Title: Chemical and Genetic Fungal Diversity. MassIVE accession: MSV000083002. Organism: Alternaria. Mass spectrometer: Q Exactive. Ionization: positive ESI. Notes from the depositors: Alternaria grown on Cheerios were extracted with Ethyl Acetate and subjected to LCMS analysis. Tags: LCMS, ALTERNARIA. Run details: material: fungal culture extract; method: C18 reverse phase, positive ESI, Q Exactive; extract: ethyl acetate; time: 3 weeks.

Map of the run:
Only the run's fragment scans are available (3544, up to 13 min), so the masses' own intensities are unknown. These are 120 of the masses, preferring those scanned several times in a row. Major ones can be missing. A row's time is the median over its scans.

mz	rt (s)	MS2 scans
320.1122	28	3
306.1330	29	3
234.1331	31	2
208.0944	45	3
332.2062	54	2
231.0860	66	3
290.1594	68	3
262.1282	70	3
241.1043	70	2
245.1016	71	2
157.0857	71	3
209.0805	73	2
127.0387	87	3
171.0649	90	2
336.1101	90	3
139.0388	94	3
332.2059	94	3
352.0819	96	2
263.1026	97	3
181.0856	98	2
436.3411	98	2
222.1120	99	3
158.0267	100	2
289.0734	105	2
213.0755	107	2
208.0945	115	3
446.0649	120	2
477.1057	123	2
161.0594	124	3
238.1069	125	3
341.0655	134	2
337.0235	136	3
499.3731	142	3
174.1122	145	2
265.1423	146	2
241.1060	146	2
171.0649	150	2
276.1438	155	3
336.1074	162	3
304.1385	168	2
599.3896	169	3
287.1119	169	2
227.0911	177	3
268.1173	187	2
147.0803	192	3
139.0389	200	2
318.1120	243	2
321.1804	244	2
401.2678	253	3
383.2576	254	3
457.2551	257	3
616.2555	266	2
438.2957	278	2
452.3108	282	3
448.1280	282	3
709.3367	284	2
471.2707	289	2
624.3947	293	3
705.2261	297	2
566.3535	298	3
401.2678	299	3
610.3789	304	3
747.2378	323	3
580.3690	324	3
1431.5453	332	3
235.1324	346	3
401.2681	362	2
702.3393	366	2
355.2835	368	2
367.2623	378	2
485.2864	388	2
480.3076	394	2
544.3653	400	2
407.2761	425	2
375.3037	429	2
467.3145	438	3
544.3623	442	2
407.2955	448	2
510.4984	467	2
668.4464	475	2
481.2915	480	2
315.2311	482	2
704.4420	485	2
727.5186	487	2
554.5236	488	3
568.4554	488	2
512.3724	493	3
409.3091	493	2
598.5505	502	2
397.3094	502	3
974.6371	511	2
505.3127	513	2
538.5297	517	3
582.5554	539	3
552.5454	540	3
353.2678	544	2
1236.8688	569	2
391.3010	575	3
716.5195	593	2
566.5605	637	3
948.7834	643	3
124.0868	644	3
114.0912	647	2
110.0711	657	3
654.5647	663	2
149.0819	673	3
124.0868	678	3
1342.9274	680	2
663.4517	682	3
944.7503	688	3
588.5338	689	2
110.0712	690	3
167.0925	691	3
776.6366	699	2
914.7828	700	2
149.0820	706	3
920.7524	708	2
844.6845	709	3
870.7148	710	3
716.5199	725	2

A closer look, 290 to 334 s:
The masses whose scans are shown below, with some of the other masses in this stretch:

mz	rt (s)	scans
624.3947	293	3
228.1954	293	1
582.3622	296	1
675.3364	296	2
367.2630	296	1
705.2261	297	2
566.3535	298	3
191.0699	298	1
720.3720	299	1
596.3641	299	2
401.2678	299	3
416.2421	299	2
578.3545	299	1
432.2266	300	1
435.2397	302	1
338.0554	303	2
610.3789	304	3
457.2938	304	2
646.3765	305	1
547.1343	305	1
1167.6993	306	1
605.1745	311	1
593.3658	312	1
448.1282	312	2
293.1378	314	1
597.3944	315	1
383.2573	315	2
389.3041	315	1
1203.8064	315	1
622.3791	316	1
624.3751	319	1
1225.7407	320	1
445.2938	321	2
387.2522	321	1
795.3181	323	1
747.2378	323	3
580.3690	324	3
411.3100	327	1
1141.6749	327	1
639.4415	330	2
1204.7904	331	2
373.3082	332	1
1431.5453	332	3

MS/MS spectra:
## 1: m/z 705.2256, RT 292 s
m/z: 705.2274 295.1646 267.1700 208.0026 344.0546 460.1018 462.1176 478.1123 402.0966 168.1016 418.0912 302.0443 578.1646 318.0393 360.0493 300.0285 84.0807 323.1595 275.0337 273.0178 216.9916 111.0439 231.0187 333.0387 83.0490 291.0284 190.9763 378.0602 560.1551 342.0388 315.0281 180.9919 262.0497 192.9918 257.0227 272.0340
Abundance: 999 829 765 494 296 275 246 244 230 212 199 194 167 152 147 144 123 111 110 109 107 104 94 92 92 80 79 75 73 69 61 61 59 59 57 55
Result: Small ions: 111.0439 C6H7O2+, 84.0807 C5H10N+, 83.0490 C5H7O+. Formula: undetermined. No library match.

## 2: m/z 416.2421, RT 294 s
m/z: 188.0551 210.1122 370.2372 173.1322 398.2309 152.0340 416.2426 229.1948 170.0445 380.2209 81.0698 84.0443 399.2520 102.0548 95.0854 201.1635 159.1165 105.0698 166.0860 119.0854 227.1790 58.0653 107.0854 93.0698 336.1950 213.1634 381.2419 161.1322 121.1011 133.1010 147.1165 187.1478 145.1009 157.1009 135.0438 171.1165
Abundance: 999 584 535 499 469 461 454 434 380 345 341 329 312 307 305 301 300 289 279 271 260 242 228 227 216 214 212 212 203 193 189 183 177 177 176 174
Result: Likely formula C24H33NO5 ([M+H]+, ion C24H34NO5+). Confidence 0.98.
Peak formulas, by exact mass: m/z 416.2426 C24H34NO5+ precursor; m/z 398.2309 C24H32NO4+ (loss of H2O); m/z 380.2209 C24H30NO3+ (loss of 2 H2O); m/z 370.2372 C23H32NO3+ (loss of CH2O2); m/z 336.1950 C22H26NO2+; m/z 229.1948 C17H25+ (loss of C7H9NO5); m/z 227.1790 C17H23+ (loss of C7H11NO5); m/z 213.1634 C16H21+; m/z 210.1122 C11H16NO3+; m/z 201.1635 C15H21+; m/z 188.0551 C7H10NO5+; m/z 187.1478 C14H19+; m/z 173.1322 C13H17+; m/z 171.1165 C13H15+; m/z 170.0445 C7H8NO4+; m/z 166.0860 C9H12NO2+; m/z 161.1322 C12H17+; m/z 159.1165 C12H15+; m/z 157.1009 C12H13+; m/z 152.0340 C7H6NO3+; m/z 147.1165 C11H15+; m/z 145.1009 C11H13+; m/z 135.0438 C8H7O2+; m/z 133.1010 C10H13+; m/z 119.0854 C9H11+; m/z 107.0854 C8H11+; m/z 105.0698 C8H9+; m/z 102.0548 C4H8NO2+; m/z 95.0854 C7H11+; m/z 93.0698 C7H9+; m/z 84.0443 C4H6NO+; m/z 81.0698 C6H9+; m/z 58.0653 C3H8N+

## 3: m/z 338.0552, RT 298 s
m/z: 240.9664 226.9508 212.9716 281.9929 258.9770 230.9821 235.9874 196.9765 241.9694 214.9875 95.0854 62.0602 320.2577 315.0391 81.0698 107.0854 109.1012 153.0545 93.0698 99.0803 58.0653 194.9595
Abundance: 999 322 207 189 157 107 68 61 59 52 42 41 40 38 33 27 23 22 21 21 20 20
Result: Likely inorganic or metal-containing ion. Confidence 0.80.

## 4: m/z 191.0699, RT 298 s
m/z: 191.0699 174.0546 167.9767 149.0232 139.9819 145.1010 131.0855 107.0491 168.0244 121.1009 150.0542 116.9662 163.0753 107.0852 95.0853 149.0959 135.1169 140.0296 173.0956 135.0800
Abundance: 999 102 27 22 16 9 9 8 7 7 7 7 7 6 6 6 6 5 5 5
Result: Likely calcium adduct ion: CaC5H15N2O3+. Confidence 0.57.

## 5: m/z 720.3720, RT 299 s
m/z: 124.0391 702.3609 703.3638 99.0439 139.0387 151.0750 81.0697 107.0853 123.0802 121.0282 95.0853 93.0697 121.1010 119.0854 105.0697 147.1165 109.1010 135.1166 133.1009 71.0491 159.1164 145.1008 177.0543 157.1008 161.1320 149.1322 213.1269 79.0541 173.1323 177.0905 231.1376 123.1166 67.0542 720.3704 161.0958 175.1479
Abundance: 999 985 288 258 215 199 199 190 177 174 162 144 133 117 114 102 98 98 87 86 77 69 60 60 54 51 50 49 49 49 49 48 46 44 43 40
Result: Losses from the precursor: H2O to 702.3609. Formula candidates: C41H54NO10+, score 0.77; C33H58N3O12S+, score 0.12. The first would be C41H53NO10 as [M+H]+. Under C41H54NO10+: fragment formulas: 702.3609 C41H52NO9+, 231.1376 C15H19O2+, 213.1269 C15H17O+, 177.0905 C11H13O2+, 177.0543 C10H9O3+, 173.1323 C13H17+, 161.1320 C12H17+, 161.0958 C11H13O+, 159.1164 C12H15+, 157.1008 C12H13+, 151.0750 C9H11O2+, 149.1322 C11H17+, 147.1165 C11H15+, 145.1008 C11H13+, 139.0387 C7H7O3+, 135.1166 C10H15+, 133.1009 C10H13+, 124.0391 C6H6NO2+, 123.1166 C9H15+, 123.0802 C8H11O+, 121.0282 C7H5O2+, 119.0854 C9H11+, 109.1010 C8H13+, 107.0853 C8H11+, 105.0697 C8H9+, 99.0439 C5H7O2+, 95.0853 C7H11+, 93.0697 C7H9+, 81.0697 C6H9+, 79.0541 C6H7+, 71.0491 C4H7O+, 67.0542 C5H7+. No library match.

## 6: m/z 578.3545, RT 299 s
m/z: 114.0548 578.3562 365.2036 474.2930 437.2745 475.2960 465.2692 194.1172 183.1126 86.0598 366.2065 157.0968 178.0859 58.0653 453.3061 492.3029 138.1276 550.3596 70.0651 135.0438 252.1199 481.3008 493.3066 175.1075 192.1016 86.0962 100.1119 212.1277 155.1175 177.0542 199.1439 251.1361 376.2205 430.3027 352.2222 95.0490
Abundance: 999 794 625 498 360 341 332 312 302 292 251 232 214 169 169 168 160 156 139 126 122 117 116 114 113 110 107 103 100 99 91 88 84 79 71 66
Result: Likely formula C29H47N5O7 ([M+H]+, ion C29H48N5O7+). Confidence 0.79. Likely class: Peptidomimetics.
Peak formulas, by exact mass: m/z 578.3562 C29H48N5O7+ precursor; m/z 550.3596 C28H48N5O6+ (loss of CO); m/z 481.3008 C24H41N4O6+ (loss of C5H7NO); m/z 474.2930 C21H40N5O7+ (loss of C8H8); m/z 465.2692 C23H37N4O6+ (loss of C6H11NO); m/z 453.3061 C23H41N4O5+ (loss of C6H7NO2); m/z 437.2745 C22H37N4O5+ (loss of C7H11NO2); m/z 430.3027 C20H40N5O5+ (loss of C9H8O2); m/z 365.2036 C14H29N4O7+; m/z 352.2222 C18H30N3O4+; m/z 212.1277 C11H18NO3+; m/z 199.1439 C10H19N2O2+; m/z 194.1172 C11H16NO2+; m/z 192.1016 C11H14NO2+; m/z 183.1126 C9H15N2O2+; m/z 178.0859 C10H12NO2+; m/z 177.0542 C10H9O3+; m/z 175.1075 C7H15N2O3+; m/z 157.0968 C7H13N2O2+; m/z 155.1175 C8H15N2O+; m/z 138.1276 C9H16N+; m/z 135.0438 C8H7O2+; m/z 114.0548 C5H8NO2+; m/z 100.1119 C6H14N+; m/z 95.0490 C6H7O+; m/z 86.0962 C5H12N+; m/z 86.0598 C4H8NO+; m/z 70.0651 C4H8N+; m/z 58.0653 C3H8N+

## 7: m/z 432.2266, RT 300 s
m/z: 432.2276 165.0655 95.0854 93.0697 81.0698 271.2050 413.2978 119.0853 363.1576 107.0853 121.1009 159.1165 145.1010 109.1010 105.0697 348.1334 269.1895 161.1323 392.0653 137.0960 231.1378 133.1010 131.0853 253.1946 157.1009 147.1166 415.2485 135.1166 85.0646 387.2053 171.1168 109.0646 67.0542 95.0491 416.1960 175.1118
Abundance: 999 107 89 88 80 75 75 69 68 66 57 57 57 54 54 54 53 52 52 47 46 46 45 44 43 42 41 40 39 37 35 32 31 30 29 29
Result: Tentatively 6-epi-stephacidin A, CC1(C)C=Cc2c(ccc3c4c([nH]c23)C(C)(C)C2CC35CCCN3C(=O)C2(C4)NC5=O)O1 or a related isomer (C26H29N3O3, [M+H]+). This scan alone may not settle the call. Confidence 0.57.
Peak formulas, by exact mass: m/z 432.2276 C26H30N3O3+ precursor; m/z 416.1960 C25H26N3O3+ (loss of CH4); m/z 387.2053 C25H27N2O2+ (loss of CH3NO); m/z 363.1576 C21H21N3O3+•; m/z 348.1334 C20H18N3O3+ (loss of C6H12); m/z 269.1895 C19H25O+ (loss of C7H5N3O2); m/z 253.1946 C19H25+ (loss of C7H5N3O3); m/z 231.1378 C15H19O2+; m/z 175.1118 C12H15O+; m/z 171.1168 C13H15+; m/z 165.0655 C8H9N2O2+; m/z 161.1323 C12H17+; m/z 159.1165 C12H15+; m/z 157.1009 C12H13+; m/z 147.1166 C11H15+; m/z 145.1010 C11H13+; m/z 137.0960 C9H13O+; m/z 135.1166 C10H15+; m/z 133.1010 C10H13+; m/z 131.0853 C10H11+; m/z 119.0853 C9H11+; m/z 109.1010 C8H13+; m/z 109.0646 C7H9O+; m/z 107.0853 C8H11+; m/z 105.0697 C8H9+; m/z 95.0854 C7H11+; m/z 95.0491 C6H7O+; m/z 93.0697 C7H9+; m/z 85.0646 C5H9O+; m/z 81.0698 C6H9+; m/z 67.0542 C5H7+
Chance of each structure for C26H29N3O3 [M+H]+: 0.15 6-epi-stephacidin A, CC1(C)C=Cc2c(ccc3c4c([nH]c23)C(C)(C)C2CC35CCCN3C(=O)C2(C4)NC5=O)O1; 0.85 something else

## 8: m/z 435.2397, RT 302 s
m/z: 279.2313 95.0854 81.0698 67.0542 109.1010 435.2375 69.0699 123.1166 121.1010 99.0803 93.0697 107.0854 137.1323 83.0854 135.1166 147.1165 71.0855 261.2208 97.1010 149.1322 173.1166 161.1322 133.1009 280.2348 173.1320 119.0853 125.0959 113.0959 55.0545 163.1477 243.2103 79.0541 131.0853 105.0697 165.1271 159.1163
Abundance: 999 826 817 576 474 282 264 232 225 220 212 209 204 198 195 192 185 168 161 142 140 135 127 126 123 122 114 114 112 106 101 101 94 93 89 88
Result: Small ions: 173.1320 C13H17+, 173.1166 C9H17O3+, 165.1271 C11H17O+, 163.1477 C12H19+, 161.1322 C12H17+, 159.1163 C12H15+, 149.1322 C11H17+, 147.1165 C11H15+, 137.1323 C10H17+, 135.1166 C10H15+, 133.1009 C10H13+, 131.0853 C10H11+, 125.0959 C8H13O+, 123.1166 C9H15+, 119.0853 C9H11+, 113.0959 C7H13O+, 109.1010 C8H13+, 107.0854 C8H11+, 105.0697 C8H9+, 99.0803 C6H11O+, 97.1010 C7H13+, 95.0854 C7H11+, 93.0697 C7H9+, 83.0854 C6H11+, 81.0698 C6H9+, 79.0541 C6H7+, 71.0855 C5H11+, 69.0699 C5H9+, 67.0542 C5H7+, 55.0545 C4H7+. Formula candidates: C24H36ClN2O3+, score 0.25. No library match.

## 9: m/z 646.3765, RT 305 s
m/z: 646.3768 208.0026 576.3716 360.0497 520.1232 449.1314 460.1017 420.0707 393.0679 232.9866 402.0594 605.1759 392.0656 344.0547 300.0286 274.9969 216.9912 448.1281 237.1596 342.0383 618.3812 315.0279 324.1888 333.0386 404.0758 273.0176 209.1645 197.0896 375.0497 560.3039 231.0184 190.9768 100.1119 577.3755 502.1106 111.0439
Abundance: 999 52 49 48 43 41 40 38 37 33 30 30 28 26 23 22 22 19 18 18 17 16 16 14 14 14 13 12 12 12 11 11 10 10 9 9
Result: Tentative composition C31H53N5NaO8+. This scan alone may not settle the call.

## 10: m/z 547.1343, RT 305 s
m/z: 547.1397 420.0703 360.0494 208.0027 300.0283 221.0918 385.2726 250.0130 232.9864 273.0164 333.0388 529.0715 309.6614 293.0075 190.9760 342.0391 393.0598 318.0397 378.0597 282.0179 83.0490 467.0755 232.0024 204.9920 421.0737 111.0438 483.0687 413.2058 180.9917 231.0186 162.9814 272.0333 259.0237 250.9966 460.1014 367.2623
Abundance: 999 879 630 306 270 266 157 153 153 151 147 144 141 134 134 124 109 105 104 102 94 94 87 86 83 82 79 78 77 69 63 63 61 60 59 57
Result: Small ions: 111.0438 C6H7O2+, 83.0490 C5H7O+. Formula: undetermined. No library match.

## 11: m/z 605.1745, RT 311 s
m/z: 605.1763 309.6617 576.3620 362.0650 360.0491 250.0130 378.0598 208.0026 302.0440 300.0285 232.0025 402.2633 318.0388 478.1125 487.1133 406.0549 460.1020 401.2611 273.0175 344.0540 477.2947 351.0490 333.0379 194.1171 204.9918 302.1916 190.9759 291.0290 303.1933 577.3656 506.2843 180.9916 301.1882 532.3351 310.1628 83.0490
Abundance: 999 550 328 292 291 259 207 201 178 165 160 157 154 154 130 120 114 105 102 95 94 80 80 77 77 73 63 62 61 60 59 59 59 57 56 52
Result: Small ions: 83.0490 C5H7O+. Formula: undetermined. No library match.

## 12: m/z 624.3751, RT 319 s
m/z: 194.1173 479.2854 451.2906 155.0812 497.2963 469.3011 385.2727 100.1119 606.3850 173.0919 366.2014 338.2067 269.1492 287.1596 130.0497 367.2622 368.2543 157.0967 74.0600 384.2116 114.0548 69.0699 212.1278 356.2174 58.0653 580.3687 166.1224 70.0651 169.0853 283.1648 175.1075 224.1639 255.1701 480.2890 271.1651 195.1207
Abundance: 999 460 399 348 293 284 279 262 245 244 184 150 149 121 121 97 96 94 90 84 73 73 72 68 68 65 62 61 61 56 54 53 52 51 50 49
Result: Small ions: 173.0919 C7H13N2O3+, 166.1224 C10H16NO+, 157.0967 C7H13N2O2+, 155.0812 C7H11N2O2+, 130.0497 C5H8NO3+, 114.0548 C5H8NO2+, 100.1119 C6H14N+, 74.0600 C3H8NO+, 70.0651 C4H8N+, 69.0699 C5H9+, 58.0653 C3H8N+. Formula: undetermined. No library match.

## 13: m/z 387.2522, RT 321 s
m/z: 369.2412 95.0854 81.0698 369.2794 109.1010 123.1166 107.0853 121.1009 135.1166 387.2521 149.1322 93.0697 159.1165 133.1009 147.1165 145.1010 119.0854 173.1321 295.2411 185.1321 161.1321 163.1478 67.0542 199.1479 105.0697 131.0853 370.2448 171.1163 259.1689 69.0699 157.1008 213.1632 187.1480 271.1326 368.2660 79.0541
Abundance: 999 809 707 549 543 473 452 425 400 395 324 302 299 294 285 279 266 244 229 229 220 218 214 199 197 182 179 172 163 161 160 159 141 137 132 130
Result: Ion formula C24H35O4+; adduct and structure open. Confidence 1.00.
Peak formulas, by exact mass: m/z 387.2521 C24H35O4+ precursor; m/z 369.2412 C24H33O3+ (loss of H2O); m/z 295.2411 C22H31+ (loss of C2H4O4); m/z 271.1326 C17H19O3+ (loss of C7H16O); m/z 259.1689 C17H23O2+ (loss of C7H12O2); m/z 213.1632 C16H21+ (loss of C8H14O4); m/z 199.1479 C15H19+ (loss of C9H16O4); m/z 187.1480 C14H19+; m/z 185.1321 C14H17+; m/z 173.1321 C13H17+; m/z 171.1163 C13H15+; m/z 163.1478 C12H19+; m/z 161.1321 C12H17+; m/z 159.1165 C12H15+; m/z 157.1008 C12H13+; m/z 149.1322 C11H17+; m/z 147.1165 C11H15+; m/z 145.1010 C11H13+; m/z 135.1166 C10H15+; m/z 133.1009 C10H13+; m/z 131.0853 C10H11+; m/z 123.1166 C9H15+; m/z 119.0854 C9H11+; m/z 109.1010 C8H13+; m/z 107.0853 C8H11+; m/z 105.0697 C8H9+; m/z 95.0854 C7H11+; m/z 93.0697 C7H9+; m/z 81.0698 C6H9+; m/z 79.0541 C6H7+; m/z 69.0699 C5H9+; m/z 67.0542 C5H7+

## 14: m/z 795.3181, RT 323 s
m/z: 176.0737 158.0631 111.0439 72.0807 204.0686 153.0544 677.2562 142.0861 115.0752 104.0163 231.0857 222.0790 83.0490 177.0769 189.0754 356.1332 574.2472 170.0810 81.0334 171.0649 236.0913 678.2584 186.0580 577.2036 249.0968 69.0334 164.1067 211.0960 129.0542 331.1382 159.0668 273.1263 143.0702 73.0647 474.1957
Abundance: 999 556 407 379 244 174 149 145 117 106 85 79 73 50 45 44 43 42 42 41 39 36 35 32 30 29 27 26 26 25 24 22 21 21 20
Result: Small ions: 153.0544 C8H9O3+, 142.0861 C7H12NO2+, 115.0752 C6H11O2+, 111.0439 C6H7O2+, 83.0490 C5H7O+, 72.0807 C4H10N+. Formula: undetermined. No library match.

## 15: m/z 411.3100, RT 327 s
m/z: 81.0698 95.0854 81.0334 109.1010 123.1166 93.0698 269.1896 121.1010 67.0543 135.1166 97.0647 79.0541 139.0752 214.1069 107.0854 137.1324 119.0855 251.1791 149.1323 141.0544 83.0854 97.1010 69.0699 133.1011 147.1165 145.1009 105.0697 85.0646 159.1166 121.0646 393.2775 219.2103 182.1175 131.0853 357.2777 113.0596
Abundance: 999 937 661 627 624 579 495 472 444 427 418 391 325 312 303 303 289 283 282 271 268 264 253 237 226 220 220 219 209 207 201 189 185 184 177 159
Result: Ion formula C24H43O5+; adduct and structure open. Confidence 0.93.
Peak formulas, by exact mass: m/z 357.2777 C24H37O2+ (loss of 3 H2O); m/z 219.2103 C16H27+ (loss of C8H16O5); m/z 159.1166 C12H15+; m/z 149.1323 C11H17+; m/z 147.1165 C11H15+; m/z 145.1009 C11H13+; m/z 141.0544 C7H9O3+; m/z 139.0752 C8H11O2+; m/z 137.1324 C10H17+; m/z 135.1166 C10H15+; m/z 133.1011 C10H13+; m/z 131.0853 C10H11+; m/z 123.1166 C9H15+; m/z 121.0646 C8H9O+; m/z 119.0855 C9H11+; m/z 113.0596 C6H9O2+; m/z 109.1010 C8H13+; m/z 107.0854 C8H11+; m/z 105.0697 C8H9+; m/z 97.1010 C7H13+; m/z 97.0647 C6H9O+; m/z 95.0854 C7H11+; m/z 93.0698 C7H9+; m/z 85.0646 C5H9O+; m/z 83.0854 C6H11+; m/z 81.0698 C6H9+; m/z 81.0334 C5H5O+; m/z 79.0541 C6H7+; m/z 69.0699 C5H9+; m/z 67.0543 C5H7+

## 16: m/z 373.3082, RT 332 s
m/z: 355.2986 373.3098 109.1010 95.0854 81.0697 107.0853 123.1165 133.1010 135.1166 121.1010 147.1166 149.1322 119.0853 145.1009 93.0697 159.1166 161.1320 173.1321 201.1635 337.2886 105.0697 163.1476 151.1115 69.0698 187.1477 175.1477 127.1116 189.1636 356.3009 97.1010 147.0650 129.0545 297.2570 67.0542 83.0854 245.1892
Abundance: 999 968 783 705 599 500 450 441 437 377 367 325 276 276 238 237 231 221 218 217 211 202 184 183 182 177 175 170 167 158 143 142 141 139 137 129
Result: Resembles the [M+H-2H2O]+ spectrum of Protopanaxatriol (CC(C)=CCCC(C)(O)C1CCC2(C)C1C(O)CC1C3(C)CCC(O)C(C)(C)C3C(O)CC12C, m/z 441.3727); the precursor differs by -C5H8. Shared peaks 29, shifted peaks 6. That gives C25H41O2+. The link is tentative.
Peak formulas, by exact mass: m/z 373.3098 C25H41O2+ precursor; m/z 355.2986 C25H39O+ (loss of H2O); m/z 337.2886 C25H37+ (loss of 2 H2O); m/z 201.1635 C15H21+ (loss of C10H20O2); m/z 189.1636 C14H21+ (loss of C11H20O2); m/z 187.1477 C14H19+ (loss of C11H22O2); m/z 175.1477 C13H19+ (loss of C12H22O2); m/z 173.1321 C13H17+; m/z 163.1476 C12H19+; m/z 161.1320 C12H17+; m/z 159.1166 C12H15+; m/z 151.1115 C10H15O+; m/z 149.1322 C11H17+; m/z 147.1166 C11H15+; m/z 145.1009 C11H13+; m/z 135.1166 C10H15+; m/z 133.1010 C10H13+; m/z 123.1165 C9H15+; m/z 119.0853 C9H11+; m/z 109.1010 C8H13+; m/z 107.0853 C8H11+; m/z 105.0697 C8H9+; m/z 95.0854 C7H11+; m/z 93.0697 C7H9+; m/z 83.0854 C6H11+; m/z 81.0697 C6H9+; m/z 69.0698 C5H9+; m/z 67.0542 C5H7+

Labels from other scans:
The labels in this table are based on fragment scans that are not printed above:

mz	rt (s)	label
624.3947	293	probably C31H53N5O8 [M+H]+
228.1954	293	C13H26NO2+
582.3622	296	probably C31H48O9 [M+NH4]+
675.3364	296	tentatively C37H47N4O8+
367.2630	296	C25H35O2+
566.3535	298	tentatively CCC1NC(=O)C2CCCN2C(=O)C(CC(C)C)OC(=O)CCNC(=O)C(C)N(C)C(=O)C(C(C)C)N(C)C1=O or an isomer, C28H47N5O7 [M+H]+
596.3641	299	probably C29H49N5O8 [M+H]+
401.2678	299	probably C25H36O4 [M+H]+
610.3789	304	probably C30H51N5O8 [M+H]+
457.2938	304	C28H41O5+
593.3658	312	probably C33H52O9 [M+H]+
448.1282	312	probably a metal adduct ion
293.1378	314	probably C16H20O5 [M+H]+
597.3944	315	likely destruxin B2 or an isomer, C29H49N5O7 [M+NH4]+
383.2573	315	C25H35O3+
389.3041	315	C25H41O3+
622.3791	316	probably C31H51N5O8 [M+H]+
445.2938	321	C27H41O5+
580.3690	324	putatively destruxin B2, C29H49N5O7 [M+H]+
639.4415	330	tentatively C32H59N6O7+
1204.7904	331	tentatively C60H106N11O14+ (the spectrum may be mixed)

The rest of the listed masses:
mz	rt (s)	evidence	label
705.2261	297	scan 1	not assigned
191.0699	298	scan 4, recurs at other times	probably a calcium adduct ion (perhaps background, or a peak's tail)
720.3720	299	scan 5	not assigned
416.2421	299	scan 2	probably C24H33NO5 [M+H]+
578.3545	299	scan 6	probably C29H47N5O7 [M+H]+
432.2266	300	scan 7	tentatively 6-epi-stephacidin A or an isomer, C26H29N3O3 [M+H]+
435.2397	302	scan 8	not assigned
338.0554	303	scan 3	probably an inorganic or metal-containing ion
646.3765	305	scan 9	tentatively C31H53N5NaO8+
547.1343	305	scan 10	not assigned
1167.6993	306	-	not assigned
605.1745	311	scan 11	not assigned
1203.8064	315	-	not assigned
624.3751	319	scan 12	not assigned
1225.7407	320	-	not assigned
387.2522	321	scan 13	C24H35O4+
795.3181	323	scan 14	not assigned
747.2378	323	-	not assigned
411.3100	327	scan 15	C24H43O5+
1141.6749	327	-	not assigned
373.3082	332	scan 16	C25H41O2+
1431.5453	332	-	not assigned